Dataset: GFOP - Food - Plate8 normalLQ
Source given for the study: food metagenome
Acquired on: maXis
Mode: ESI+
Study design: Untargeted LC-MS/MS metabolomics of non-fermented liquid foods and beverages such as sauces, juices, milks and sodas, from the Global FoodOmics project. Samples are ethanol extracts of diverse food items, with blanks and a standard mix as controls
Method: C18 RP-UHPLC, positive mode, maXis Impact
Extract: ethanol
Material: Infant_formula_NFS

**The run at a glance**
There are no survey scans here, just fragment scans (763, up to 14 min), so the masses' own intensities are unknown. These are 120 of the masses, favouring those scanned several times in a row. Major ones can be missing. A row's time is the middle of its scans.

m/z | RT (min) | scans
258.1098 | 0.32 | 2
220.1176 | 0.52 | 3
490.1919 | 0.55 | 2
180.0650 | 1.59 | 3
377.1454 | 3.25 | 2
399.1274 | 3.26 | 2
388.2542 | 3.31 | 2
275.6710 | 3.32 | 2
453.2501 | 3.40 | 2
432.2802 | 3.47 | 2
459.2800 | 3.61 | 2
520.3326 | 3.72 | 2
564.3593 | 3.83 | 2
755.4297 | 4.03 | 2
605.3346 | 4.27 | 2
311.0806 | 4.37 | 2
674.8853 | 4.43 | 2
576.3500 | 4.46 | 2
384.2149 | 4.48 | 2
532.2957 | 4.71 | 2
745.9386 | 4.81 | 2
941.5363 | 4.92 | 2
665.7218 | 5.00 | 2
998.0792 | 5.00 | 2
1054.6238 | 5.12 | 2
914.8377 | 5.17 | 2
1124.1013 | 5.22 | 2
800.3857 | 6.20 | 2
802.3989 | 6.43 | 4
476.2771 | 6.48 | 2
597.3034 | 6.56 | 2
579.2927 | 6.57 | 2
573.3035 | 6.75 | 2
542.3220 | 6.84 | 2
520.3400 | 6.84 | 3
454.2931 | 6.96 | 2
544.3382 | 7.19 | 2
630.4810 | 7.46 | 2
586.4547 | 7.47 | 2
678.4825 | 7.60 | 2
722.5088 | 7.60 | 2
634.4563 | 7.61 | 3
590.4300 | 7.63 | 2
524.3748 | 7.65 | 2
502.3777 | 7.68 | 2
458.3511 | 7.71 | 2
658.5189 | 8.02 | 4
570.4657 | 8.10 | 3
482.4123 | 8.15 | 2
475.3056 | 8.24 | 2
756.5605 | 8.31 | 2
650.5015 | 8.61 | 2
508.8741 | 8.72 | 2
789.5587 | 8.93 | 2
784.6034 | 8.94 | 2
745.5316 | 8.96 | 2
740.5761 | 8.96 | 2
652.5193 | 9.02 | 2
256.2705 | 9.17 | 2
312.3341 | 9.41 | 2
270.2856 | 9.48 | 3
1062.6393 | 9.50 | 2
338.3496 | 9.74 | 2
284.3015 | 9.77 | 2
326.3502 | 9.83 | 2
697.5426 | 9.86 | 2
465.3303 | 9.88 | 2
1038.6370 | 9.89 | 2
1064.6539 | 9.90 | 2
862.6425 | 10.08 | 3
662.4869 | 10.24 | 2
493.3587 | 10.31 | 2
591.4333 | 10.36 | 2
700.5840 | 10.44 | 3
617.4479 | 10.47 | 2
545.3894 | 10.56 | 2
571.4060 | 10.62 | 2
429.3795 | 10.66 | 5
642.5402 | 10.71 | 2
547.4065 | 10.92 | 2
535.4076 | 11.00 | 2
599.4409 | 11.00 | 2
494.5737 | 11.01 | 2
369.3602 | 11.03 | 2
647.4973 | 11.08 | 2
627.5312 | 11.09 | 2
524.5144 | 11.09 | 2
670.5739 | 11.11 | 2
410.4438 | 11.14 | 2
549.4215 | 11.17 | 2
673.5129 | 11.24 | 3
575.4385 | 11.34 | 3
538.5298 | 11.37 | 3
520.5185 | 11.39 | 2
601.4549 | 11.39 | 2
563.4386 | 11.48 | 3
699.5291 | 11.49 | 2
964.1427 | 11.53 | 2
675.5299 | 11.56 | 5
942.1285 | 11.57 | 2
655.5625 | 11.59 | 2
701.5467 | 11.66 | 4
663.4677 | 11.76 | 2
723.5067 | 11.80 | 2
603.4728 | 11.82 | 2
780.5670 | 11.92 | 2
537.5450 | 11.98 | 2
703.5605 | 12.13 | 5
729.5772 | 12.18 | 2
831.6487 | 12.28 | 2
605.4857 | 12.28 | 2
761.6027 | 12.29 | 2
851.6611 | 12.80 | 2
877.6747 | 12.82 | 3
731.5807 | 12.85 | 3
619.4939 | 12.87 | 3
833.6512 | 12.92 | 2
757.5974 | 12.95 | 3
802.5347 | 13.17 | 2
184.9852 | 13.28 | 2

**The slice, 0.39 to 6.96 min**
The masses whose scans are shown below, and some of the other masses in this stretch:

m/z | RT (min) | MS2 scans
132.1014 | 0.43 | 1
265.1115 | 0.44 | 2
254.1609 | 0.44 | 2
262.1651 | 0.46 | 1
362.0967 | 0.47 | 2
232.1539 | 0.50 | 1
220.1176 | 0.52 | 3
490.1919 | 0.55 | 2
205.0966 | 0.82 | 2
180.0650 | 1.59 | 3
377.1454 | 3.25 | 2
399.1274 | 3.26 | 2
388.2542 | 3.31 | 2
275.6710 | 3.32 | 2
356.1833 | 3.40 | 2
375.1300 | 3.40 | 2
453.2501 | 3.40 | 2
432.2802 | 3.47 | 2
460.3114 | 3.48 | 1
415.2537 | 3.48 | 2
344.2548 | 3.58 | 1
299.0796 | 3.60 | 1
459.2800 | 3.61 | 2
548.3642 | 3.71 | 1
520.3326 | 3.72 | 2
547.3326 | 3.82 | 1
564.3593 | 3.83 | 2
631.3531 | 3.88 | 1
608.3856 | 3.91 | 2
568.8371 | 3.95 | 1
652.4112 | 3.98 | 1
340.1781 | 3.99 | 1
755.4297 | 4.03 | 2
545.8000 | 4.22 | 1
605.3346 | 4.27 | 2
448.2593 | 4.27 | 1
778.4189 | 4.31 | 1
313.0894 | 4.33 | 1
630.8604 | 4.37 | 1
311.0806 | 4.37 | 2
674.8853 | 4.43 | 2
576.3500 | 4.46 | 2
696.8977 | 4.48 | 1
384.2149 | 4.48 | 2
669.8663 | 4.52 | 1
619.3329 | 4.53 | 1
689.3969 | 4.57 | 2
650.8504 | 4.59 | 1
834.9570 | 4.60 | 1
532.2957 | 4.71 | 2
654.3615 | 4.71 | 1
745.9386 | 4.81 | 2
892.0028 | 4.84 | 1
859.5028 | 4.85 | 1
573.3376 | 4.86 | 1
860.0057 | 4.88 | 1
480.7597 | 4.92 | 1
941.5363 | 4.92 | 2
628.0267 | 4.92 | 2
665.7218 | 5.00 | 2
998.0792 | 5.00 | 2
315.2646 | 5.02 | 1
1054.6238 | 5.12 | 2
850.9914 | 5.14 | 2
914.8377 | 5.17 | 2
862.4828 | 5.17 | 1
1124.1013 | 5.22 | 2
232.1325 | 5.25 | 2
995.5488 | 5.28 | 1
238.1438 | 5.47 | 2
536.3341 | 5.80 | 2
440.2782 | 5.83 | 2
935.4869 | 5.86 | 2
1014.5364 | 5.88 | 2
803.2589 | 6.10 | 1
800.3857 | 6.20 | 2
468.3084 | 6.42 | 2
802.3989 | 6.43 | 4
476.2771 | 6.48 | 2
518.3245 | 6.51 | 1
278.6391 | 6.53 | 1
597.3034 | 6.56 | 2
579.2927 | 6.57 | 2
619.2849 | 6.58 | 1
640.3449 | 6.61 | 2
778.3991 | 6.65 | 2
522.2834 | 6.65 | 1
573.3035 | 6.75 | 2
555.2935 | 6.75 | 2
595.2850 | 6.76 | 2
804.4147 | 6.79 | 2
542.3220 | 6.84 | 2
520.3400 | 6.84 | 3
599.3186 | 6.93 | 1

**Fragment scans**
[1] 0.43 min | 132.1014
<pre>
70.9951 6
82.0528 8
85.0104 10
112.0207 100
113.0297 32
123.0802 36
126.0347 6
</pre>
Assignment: Ion formula C6H14NO2+; adduct and structure open. Much of the strong signal is not assigned to this ion.

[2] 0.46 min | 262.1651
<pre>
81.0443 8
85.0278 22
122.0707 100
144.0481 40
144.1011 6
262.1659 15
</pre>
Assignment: Ion formula C12H24NO5+; adduct and structure open. This scan alone may not settle the call. Much of the strong signal is not assigned to this ion.

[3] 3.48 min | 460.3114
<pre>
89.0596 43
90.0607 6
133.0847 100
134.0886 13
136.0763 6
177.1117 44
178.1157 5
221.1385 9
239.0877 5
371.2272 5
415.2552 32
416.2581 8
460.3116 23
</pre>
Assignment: [M+NH4]+ of C20H42O10; best candidate, uncertain: PEG-10EO, CCOCCOCCOCCOCCOCCOCCOCCOCCOCCO. Estimated probability 0.54.
Chance of each structure for C20H42O10 [M+NH4]+: PEG-10EO, CCOCCOCCOCCOCCOCCOCCOCCOCCOCCO: 0.54; not listed: 0.46
Assigned peaks: 460.3116: C20H46NO10+ (precursor); 371.2272: C16H35O9+ loss of C4H11NO; 177.1117: C8H17O4+; 133.0847: C6H13O3+; 89.0596: C4H9O2+

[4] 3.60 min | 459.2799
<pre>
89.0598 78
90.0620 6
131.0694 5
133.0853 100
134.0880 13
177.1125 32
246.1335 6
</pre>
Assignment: Likely decaethylene glycol, OCCOCCOCCOCCOCCOCCOCCOCCOCCOCCO (C20H42O11, [M+H]+). Estimated probability 0.89. Likely class: Organooxygen compounds.
Chance of each structure for C20H42O11 [M+H]+: decaethylene glycol, OCCOCCOCCOCCOCCOCCOCCOCCOCCOCCO: 0.89; not listed: 0.11
Assigned peaks: 177.1125: C8H17O4+ (piece *CCOCCOCCOCCO); 133.0853: C6H13O3+ (piece *CCOCCOCCO); 131.0694: C6H11O3+; 89.0598: C4H9O2+ (piece *CCOCCO)

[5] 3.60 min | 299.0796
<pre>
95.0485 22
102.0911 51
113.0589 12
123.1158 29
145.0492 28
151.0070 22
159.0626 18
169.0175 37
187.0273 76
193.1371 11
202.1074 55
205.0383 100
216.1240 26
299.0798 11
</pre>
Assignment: Fragments with one fitting formula: 145.0492 C6H9O4+, 123.1158 C9H15+, 102.0911 C5H12NO+.

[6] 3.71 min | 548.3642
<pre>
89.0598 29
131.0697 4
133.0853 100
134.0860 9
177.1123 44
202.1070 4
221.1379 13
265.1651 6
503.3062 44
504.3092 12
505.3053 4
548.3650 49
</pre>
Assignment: C24H54NO12+; most likely C24H50O12 as [M+NH4]+. No structure assigned. Estimated probability 0.79.
Chance of each structure for C24H50O12 [M+NH4]+: CCOCCOCCOCCOCCOCCOCCOCCOCCOCCOCCOCCO (in silico): 0.17; not listed: 0.83
Assigned peaks: 548.3650: C24H54NO12+ (precursor); 503.3062: C22H47O12+ loss of C2H7N; 221.1379: C10H21O5+; 202.1070: C9H16NO4+; 177.1123: C8H17O4+; 133.0853: C6H13O3+; 131.0697: C6H11O3+; 89.0598: C4H9O2+

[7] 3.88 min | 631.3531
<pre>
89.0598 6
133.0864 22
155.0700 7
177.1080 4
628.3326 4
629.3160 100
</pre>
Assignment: Ion formula C28H55O15+; adduct and structure open. Another ion of the same compound would help confirm this. Much of the strong signal is not assigned to this ion.

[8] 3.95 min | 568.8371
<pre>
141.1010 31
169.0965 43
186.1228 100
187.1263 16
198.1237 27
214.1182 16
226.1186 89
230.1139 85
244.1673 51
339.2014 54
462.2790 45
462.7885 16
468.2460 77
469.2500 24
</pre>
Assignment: Fragments with one fitting formula: 169.0965 C8H13N2O2+.

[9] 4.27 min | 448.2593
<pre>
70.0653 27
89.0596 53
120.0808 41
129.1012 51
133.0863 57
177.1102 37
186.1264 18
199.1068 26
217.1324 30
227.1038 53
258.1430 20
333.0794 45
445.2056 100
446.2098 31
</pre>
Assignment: Fragments with one fitting formula: 120.0808 C8H10N+, 89.0596 C4H9O2+, 70.0653 C4H8N+. Possible markers: 120.0808 (phenylalanine immonium), 89.0596 (polyethylene glycol unit), 70.0653 (proline immonium).

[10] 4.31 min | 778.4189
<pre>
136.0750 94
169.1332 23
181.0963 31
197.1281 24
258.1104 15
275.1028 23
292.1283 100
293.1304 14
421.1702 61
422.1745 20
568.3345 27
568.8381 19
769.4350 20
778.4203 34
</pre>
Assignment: Fragments with one fitting formula: 169.1332 C9H17N2O+, 136.0750 C8H10NO+. Possible markers: 136.0750 (tyrosine immonium).

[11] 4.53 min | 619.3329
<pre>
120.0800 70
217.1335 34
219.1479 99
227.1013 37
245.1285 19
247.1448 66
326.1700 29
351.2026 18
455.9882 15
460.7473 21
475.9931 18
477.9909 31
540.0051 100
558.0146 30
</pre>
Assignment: Fragments with one fitting formula: 120.0800 C8H10N+. Possible markers: 120.0800 (phenylalanine immonium).

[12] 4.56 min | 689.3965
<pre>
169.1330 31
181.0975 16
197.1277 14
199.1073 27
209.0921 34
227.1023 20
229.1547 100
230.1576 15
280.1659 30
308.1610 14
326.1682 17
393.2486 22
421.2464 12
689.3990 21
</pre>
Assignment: Fragments with one fitting formula: 169.1330 C9H17N2O+.

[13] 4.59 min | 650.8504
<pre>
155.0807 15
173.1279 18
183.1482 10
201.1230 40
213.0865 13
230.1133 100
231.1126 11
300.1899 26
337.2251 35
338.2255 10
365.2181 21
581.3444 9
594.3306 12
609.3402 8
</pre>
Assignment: Fragments with one fitting formula: 173.1279 C8H17N2O2+, 155.0807 C7H11N2O2+.

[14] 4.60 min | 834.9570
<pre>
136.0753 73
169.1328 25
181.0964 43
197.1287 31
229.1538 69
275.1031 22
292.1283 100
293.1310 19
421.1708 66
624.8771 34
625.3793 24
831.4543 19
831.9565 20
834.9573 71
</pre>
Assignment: Fragments with one fitting formula: 169.1328 C9H17N2O+, 136.0753 C8H10NO+. Possible markers: 136.0753 (tyrosine immonium).

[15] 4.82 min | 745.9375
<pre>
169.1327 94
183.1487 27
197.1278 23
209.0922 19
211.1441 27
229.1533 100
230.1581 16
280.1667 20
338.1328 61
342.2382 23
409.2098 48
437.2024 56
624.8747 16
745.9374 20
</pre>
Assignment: Unknown.

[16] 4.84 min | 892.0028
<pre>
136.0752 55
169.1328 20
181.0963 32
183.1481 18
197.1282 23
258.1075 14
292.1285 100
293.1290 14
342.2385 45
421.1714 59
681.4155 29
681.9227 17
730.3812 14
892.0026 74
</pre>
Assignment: Fragments with one fitting formula: 169.1328 C9H17N2O+, 136.0752 C8H10NO+. Possible markers: 136.0752 (tyrosine immonium).

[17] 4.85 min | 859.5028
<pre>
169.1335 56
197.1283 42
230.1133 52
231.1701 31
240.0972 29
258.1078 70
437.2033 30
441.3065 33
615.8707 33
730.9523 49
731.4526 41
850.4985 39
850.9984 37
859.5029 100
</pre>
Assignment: Fragments with one fitting formula: 169.1335 C9H17N2O+.

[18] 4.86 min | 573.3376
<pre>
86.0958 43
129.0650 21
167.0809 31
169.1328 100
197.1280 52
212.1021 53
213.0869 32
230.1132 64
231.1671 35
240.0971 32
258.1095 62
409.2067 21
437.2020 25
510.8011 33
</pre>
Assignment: Fragments with one fitting formula: 169.1328 C9H17N2O+, 167.0809 C8H11N2O2+, 129.0650 C5H9N2O2+, 86.0958 C5H12N+. Possible markers: 86.0958 (leucine or isoleucine immonium).

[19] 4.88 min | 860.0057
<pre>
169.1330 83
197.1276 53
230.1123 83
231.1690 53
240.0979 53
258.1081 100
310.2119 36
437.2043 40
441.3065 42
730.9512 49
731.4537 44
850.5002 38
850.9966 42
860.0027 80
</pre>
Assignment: Fragments with one fitting formula: 169.1330 C9H17N2O+.

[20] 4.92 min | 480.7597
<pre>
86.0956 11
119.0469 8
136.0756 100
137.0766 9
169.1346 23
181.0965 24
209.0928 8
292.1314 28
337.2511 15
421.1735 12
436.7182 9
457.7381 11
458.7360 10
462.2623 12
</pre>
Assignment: Fragments with one fitting formula: 136.0756 C8H10NO+, 86.0956 C5H12N+. Possible markers: 136.0756 (tyrosine immonium).

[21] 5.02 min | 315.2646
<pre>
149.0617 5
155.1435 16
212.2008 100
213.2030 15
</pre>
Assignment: Formula candidates: C17H35N2O3+ 0.22.

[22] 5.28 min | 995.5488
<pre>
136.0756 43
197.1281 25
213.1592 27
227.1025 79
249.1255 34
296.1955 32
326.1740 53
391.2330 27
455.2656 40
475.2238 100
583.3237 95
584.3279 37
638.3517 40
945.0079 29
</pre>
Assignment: Fragments with one fitting formula: 136.0756 C8H10NO+. Possible markers: 136.0756 (tyrosine immonium).

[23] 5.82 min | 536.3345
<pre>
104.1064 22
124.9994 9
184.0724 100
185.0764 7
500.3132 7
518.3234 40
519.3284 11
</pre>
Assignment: C26H51NO8P+; most likely C26H50NO8P as [M+H]+. No structure assigned. Estimated probability 0.81.
Assigned peaks: 518.3234: C26H49NO7P+ loss of H2O; 500.3132: C26H47NO6P+ loss of 2 H2O; 184.0724: C5H15NO4P+; 124.9994: C2H6O4P+; 104.1064: C5H14NO+

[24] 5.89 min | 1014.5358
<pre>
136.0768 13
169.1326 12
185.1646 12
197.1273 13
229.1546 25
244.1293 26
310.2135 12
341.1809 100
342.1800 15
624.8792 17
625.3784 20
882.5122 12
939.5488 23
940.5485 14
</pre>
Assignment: Not annotated.

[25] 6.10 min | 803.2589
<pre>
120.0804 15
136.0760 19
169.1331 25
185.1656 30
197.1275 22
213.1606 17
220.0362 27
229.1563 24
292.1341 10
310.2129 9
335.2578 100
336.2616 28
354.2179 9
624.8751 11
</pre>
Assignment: Fragments with one fitting formula: 169.1331 C9H17N2O+, 120.0804 C8H10N+.

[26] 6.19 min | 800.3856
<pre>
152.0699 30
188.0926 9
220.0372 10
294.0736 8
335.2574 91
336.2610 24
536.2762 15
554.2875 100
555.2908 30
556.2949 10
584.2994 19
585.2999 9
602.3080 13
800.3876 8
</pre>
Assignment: Fragments with one fitting formula: 152.0699 C8H10NO2+.

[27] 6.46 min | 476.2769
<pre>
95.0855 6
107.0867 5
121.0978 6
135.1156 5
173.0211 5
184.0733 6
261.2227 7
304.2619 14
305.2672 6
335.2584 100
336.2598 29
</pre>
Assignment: Ion formula C23H43NO7P+; adduct and structure open. Estimated probability 1.00. Likely class: Glycerophospholipids.
Assigned peaks: 304.2619: C20H34NO+; 184.0733: C5H15NO4P+; 173.0211: C3H10O6P+; 135.1156: C10H15+; 95.0855: C7H11+

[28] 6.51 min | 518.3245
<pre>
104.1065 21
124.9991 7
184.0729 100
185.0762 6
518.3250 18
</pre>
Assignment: lysophosphatidylcholine; LPC 18:3; C26H48NO7P; [M+H]+. Double-bond position and branching are not determined.
Assigned peaks: 518.3250: C26H49NO7P+ (precursor); 184.0729: C5H15NO4P+; 124.9991: C2H6O4P+; 104.1065: C5H14NO+

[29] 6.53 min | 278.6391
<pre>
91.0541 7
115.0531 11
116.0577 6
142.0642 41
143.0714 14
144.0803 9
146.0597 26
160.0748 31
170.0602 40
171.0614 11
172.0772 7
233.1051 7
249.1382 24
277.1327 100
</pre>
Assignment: Not annotated.

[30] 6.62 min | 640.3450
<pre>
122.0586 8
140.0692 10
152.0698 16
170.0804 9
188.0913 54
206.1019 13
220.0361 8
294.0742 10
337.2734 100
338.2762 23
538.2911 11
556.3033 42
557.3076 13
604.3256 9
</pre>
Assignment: C29H55NO12P+; most likely C29H54NO12P as [M+H]+. No structure assigned. Estimated probability 0.98.
Chance of each structure for C29H54NO12P [M+H]+: CCCCCC=CCC=CCCCCCCCC(=O)OCC(O)COP(=O)(O)OCCNCC1(O)OCC(O)C(O)C1O: 0.44; CCCCCC=CCC=CCCCCCCCC(=O)OC(CO)COP(=O)(O)OCCNCC1(O)OCC(O)C(O)C1O: 0.27; Hexosyl LPE 18:2, CCCCCC=CCC=CCCCCCCCC(=O)OC(CO)COP(=O)(O)OCCNC1OC(CO)C(O)C(O)C1O: 0.06; not listed: 0.23
Assigned peaks: 556.3033: C28H47NO8P+; 538.2911: C28H45NO7P+; 337.2734: C21H37O3+; 294.0742: C17H12NO4+; 220.0361: C7H11NO5P+; 206.1019: C8H16NO5+; 188.0913: C8H14NO4+; 170.0804: C8H12NO3+; 152.0698: C8H10NO2+; 140.0692: C7H10NO2+; 122.0586: C7H8NO+

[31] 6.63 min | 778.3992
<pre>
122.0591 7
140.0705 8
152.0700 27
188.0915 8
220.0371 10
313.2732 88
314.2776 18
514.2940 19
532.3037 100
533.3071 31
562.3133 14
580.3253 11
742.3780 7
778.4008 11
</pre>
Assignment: Fragments with one fitting formula: 152.0700 C8H10NO2+, 140.0705 C7H10NO2+.

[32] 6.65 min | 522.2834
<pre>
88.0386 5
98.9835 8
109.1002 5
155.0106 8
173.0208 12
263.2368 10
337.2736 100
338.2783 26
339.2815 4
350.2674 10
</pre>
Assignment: Probably LPS 18:2, C24H44NO9P, as [M+H]+. Estimated probability 0.72.
Assigned peaks: 350.2674: C21H36NO3+; 337.2736: C21H37O3+; 263.2368: C18H31O+; 173.0208: C3H10O6P+; 155.0106: C3H8O5P+; 109.1002: C8H13+; 98.9835: H4O4P+; 88.0386: C3H6NO2+

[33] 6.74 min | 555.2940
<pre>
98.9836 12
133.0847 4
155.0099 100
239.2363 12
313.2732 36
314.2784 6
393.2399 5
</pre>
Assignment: Probably LPI 16:0, C25H49O12P, as [M+H-H2O]+. Estimated probability 0.81.
Assigned peaks: 393.2399: C19H38O6P+; 313.2732: C19H37O3+; 239.2363: C16H31O+; 155.0099: C3H8O5P+; 133.0847: C6H13O3+; 98.9836: H4O4P+

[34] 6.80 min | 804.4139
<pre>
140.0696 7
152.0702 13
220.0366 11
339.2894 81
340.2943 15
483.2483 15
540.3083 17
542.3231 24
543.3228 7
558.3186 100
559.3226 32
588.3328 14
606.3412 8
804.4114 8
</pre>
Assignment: Fragments with one fitting formula: 152.0702 C8H10NO2+.

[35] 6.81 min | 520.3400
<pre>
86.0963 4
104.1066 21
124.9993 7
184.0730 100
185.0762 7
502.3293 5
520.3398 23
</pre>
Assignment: lysophosphatidylcholine; LPC 18:2; C26H50NO7P; [M+H]+.
Assigned peaks: 520.3398: C26H51NO7P+ (precursor); 502.3293: C26H49NO6P+ loss of H2O; 184.0730: C5H15NO4P+; 124.9993: C2H6O4P+; 104.1066: C5H14NO+; 86.0963: C5H12N+

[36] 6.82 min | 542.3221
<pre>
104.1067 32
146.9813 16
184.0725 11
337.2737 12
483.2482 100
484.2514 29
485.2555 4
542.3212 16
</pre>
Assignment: Elutes with scan 35, and together they fit one molecule, C26H50NO7P, as [M+H]+ there and [M+Na]+ here. The ion is then C26H50NNaO7P+.
Assigned peaks: 542.3212: C26H50NNaO7P+ (precursor); 483.2482: C23H41NaO7P+ loss of C3H9N; 337.2737: C21H37O3+; 146.9813: C2H5NaO4P+; 104.1067: C5H14NO+

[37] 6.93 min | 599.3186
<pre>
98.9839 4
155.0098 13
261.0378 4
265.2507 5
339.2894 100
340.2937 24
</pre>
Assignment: C27H52O12P+; most likely C27H51O12P as [M+H]+. No structure assigned. Estimated probability 0.99. Likely class: Glycerophospholipids.
Assigned peaks: 339.2894: C21H39O3+; 265.2507: C18H33O+; 261.0378: C13H9O6+; 155.0098: C3H8O5P+; 98.9839: H4O4P+

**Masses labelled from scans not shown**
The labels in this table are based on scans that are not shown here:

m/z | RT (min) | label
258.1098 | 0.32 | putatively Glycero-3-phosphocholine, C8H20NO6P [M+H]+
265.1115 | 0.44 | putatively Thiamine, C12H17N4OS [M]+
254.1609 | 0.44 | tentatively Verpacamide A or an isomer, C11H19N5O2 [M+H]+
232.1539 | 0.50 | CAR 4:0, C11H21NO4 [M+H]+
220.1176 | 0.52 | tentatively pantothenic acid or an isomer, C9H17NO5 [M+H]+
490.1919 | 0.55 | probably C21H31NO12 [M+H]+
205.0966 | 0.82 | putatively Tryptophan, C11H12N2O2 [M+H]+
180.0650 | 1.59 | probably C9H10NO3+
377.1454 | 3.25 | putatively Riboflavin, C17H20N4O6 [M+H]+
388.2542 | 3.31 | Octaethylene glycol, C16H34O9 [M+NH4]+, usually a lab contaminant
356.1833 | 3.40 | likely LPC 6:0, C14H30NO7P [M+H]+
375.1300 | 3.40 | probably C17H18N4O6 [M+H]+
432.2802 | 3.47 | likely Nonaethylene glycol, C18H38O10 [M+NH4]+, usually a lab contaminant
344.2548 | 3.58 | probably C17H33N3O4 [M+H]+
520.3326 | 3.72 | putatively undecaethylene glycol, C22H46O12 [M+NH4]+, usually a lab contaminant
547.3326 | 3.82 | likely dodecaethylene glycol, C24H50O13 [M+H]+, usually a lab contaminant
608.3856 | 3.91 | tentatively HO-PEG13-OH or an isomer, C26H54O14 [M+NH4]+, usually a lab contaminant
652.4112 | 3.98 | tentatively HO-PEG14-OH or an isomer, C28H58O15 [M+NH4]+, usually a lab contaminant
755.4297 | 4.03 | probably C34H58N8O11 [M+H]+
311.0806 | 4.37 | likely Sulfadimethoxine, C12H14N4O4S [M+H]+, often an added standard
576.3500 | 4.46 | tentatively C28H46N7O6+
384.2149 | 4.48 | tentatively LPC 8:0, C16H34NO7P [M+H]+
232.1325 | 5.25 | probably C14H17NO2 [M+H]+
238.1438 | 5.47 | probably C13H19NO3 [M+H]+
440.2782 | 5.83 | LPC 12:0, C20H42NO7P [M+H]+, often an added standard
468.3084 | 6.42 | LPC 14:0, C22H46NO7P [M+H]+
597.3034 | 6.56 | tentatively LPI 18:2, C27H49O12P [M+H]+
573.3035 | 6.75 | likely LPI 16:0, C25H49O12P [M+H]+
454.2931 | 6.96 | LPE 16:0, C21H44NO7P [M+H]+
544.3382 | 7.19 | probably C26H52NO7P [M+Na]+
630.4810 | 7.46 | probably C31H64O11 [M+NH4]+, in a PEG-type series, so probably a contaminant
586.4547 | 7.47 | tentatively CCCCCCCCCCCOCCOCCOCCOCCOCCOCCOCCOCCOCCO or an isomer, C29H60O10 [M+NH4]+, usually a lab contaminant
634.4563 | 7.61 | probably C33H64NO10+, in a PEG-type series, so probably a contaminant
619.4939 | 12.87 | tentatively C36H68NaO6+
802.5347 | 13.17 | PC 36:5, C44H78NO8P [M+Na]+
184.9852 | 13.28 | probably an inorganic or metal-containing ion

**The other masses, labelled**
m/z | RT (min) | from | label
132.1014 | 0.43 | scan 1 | probably C6H14NO2+ (the spectrum may be mixed)
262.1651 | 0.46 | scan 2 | probably C12H24NO5+ (the spectrum may be mixed)
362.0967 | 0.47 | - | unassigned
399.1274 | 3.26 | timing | probably [M+Na]+ of the molecule that gives 377.1454 (putatively Riboflavin)
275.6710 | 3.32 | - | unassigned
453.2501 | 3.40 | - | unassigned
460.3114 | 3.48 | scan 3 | tentatively PEG-10EO, C20H42O10 [M+NH4]+, usually a lab contaminant
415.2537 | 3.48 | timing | probably [M+H]+ of the molecule that gives 432.2802 (likely Nonaethylene glycol), usually a lab contaminant
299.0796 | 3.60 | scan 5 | unassigned
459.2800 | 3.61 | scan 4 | likely decaethylene glycol, C20H42O11 [M+H]+, usually a lab contaminant
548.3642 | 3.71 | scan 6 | probably C24H50O12 [M+NH4]+
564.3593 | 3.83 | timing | probably [M+NH4]+ of the molecule that gives 547.3326 (likely dodecaethylene glycol), usually a lab contaminant
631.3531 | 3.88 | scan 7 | probably C28H55O15+ (the spectrum may be mixed)
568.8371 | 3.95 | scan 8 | unassigned
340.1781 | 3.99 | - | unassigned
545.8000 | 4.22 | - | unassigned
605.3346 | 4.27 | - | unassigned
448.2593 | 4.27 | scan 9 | unassigned
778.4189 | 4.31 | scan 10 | unassigned
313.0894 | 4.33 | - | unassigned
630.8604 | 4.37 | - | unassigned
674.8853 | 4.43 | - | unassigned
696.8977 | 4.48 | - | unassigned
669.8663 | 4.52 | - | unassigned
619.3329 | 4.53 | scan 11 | unassigned
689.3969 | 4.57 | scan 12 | unassigned
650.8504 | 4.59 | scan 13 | unassigned
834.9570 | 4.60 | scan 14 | unassigned
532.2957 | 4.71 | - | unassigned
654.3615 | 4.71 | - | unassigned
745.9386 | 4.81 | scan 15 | unassigned
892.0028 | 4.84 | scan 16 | unassigned
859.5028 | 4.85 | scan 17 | unassigned
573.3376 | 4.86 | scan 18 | unassigned
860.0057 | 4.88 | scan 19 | unassigned
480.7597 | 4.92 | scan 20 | unassigned
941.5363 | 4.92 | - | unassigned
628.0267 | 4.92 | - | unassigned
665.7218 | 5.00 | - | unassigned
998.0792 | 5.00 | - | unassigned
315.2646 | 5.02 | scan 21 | unassigned
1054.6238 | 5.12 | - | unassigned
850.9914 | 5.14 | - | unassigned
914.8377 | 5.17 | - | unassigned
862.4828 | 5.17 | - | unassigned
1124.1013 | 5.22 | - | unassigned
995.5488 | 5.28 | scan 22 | unassigned
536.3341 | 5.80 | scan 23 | probably C26H50NO8P [M+H]+
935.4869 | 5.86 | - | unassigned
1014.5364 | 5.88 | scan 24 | unassigned
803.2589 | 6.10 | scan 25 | unassigned
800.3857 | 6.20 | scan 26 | unassigned
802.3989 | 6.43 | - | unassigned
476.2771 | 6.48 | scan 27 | C23H43NO7P+
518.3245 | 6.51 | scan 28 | LPC 18:3, C26H48NO7P [M+H]+
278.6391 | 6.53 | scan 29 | unassigned
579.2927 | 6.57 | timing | probably [M+H-H2O]+ of the molecule that gives 597.3034 (tentatively LPI 18:2)
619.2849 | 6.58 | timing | probably [M+Na]+ of the molecule that gives 597.3034 (tentatively LPI 18:2)
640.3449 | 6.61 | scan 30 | probably C29H54NO12P [M+H]+
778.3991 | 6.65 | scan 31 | unassigned
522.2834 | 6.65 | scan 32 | likely LPS 18:2, C24H44NO9P [M+H]+
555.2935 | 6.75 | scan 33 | likely LPI 16:0, C25H49O12P [M+H-H2O]+
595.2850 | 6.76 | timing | probably [M+Na]+ of the molecule that gives 573.3035 (likely LPI 16:0)
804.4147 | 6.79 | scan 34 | unassigned
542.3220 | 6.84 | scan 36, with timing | probably [M+Na]+ of the molecule that gives 520.3400 (LPC 18:2)
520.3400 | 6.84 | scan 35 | LPC 18:2, C26H50NO7P [M+H]+
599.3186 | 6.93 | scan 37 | probably C27H51O12P [M+H]+
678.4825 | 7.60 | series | probably an ethoxylated polymer, in a series with steps of C2H4O
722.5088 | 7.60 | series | probably an ethoxylated polymer, in a series with steps of C2H4O
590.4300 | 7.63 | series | probably an ethoxylated polymer, in a series with steps of C2H4O
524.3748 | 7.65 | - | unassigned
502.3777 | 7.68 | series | probably an ethoxylated polymer, in a series with steps of C2H4O
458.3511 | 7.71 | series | probably an ethoxylated polymer, in a series with steps of C2H4O
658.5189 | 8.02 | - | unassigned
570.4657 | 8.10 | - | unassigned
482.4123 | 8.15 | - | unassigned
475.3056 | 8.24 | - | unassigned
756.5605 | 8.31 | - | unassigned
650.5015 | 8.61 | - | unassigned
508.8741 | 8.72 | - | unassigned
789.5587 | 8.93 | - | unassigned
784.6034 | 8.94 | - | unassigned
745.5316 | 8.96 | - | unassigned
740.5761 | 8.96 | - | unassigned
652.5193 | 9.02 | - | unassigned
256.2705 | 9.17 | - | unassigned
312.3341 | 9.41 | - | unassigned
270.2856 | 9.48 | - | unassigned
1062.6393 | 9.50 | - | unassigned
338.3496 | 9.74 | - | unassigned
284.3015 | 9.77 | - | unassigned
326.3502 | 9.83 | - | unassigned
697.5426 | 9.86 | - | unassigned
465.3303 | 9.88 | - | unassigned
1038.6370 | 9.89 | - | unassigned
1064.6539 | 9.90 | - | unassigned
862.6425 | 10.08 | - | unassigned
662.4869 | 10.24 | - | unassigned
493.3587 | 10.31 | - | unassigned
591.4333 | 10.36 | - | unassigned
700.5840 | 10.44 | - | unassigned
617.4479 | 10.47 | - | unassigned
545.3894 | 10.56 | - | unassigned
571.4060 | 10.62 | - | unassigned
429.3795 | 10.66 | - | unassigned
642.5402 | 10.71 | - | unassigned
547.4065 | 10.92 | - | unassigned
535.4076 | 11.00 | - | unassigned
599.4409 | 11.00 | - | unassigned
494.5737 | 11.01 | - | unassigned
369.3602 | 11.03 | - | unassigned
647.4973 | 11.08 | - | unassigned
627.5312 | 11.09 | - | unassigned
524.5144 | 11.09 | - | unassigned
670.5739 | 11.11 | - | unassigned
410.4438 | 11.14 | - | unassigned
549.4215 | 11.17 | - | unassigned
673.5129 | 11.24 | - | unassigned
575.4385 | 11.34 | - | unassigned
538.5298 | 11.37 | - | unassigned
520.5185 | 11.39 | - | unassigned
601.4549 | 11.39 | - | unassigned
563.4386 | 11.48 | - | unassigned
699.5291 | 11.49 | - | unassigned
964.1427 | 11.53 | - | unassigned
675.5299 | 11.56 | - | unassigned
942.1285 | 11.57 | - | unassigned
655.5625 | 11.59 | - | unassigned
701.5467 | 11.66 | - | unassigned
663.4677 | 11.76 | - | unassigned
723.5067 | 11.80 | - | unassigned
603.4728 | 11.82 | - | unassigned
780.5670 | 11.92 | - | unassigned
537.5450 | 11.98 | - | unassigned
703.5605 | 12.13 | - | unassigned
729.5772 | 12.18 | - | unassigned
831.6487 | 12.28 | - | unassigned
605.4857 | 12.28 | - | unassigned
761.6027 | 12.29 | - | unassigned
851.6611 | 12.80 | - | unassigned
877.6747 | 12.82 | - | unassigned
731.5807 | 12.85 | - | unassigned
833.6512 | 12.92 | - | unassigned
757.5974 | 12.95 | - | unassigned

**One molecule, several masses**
- At 3.25 min, 2 masses probably come from one molecule, putatively Riboflavin (C17H20N4O6): 377.1454 [M+H]+ and 399.1274 [M+Na]+.
- At 3.47 min, 2 masses probably come from one molecule, likely Nonaethylene glycol (C18H38O10), usually a lab contaminant: 432.2802 [M+NH4]+ and 415.2537 [M+H]+.
- At 3.82 min, 2 masses probably come from one molecule, likely dodecaethylene glycol (C24H50O13), usually a lab contaminant: 547.3326 [M+H]+ and 564.3593 [M+NH4]+.
- At 6.56 min, 3 masses probably come from one molecule, tentatively LPI 18:2 (C27H49O12P): 597.3034 [M+H]+, 619.2849 [M+Na]+ and 579.2927 [M+H-H2O]+.
- At 6.75 min, 2 masses probably come from one molecule, likely LPI 16:0 (C25H49O12P): 573.3035 [M+H]+ and 595.2850 [M+Na]+.
- At 6.84 min, 2 masses probably come from one molecule, LPC 18:2 (C26H50NO7P): 520.3400 [M+H]+ and 542.3220 [M+Na]+.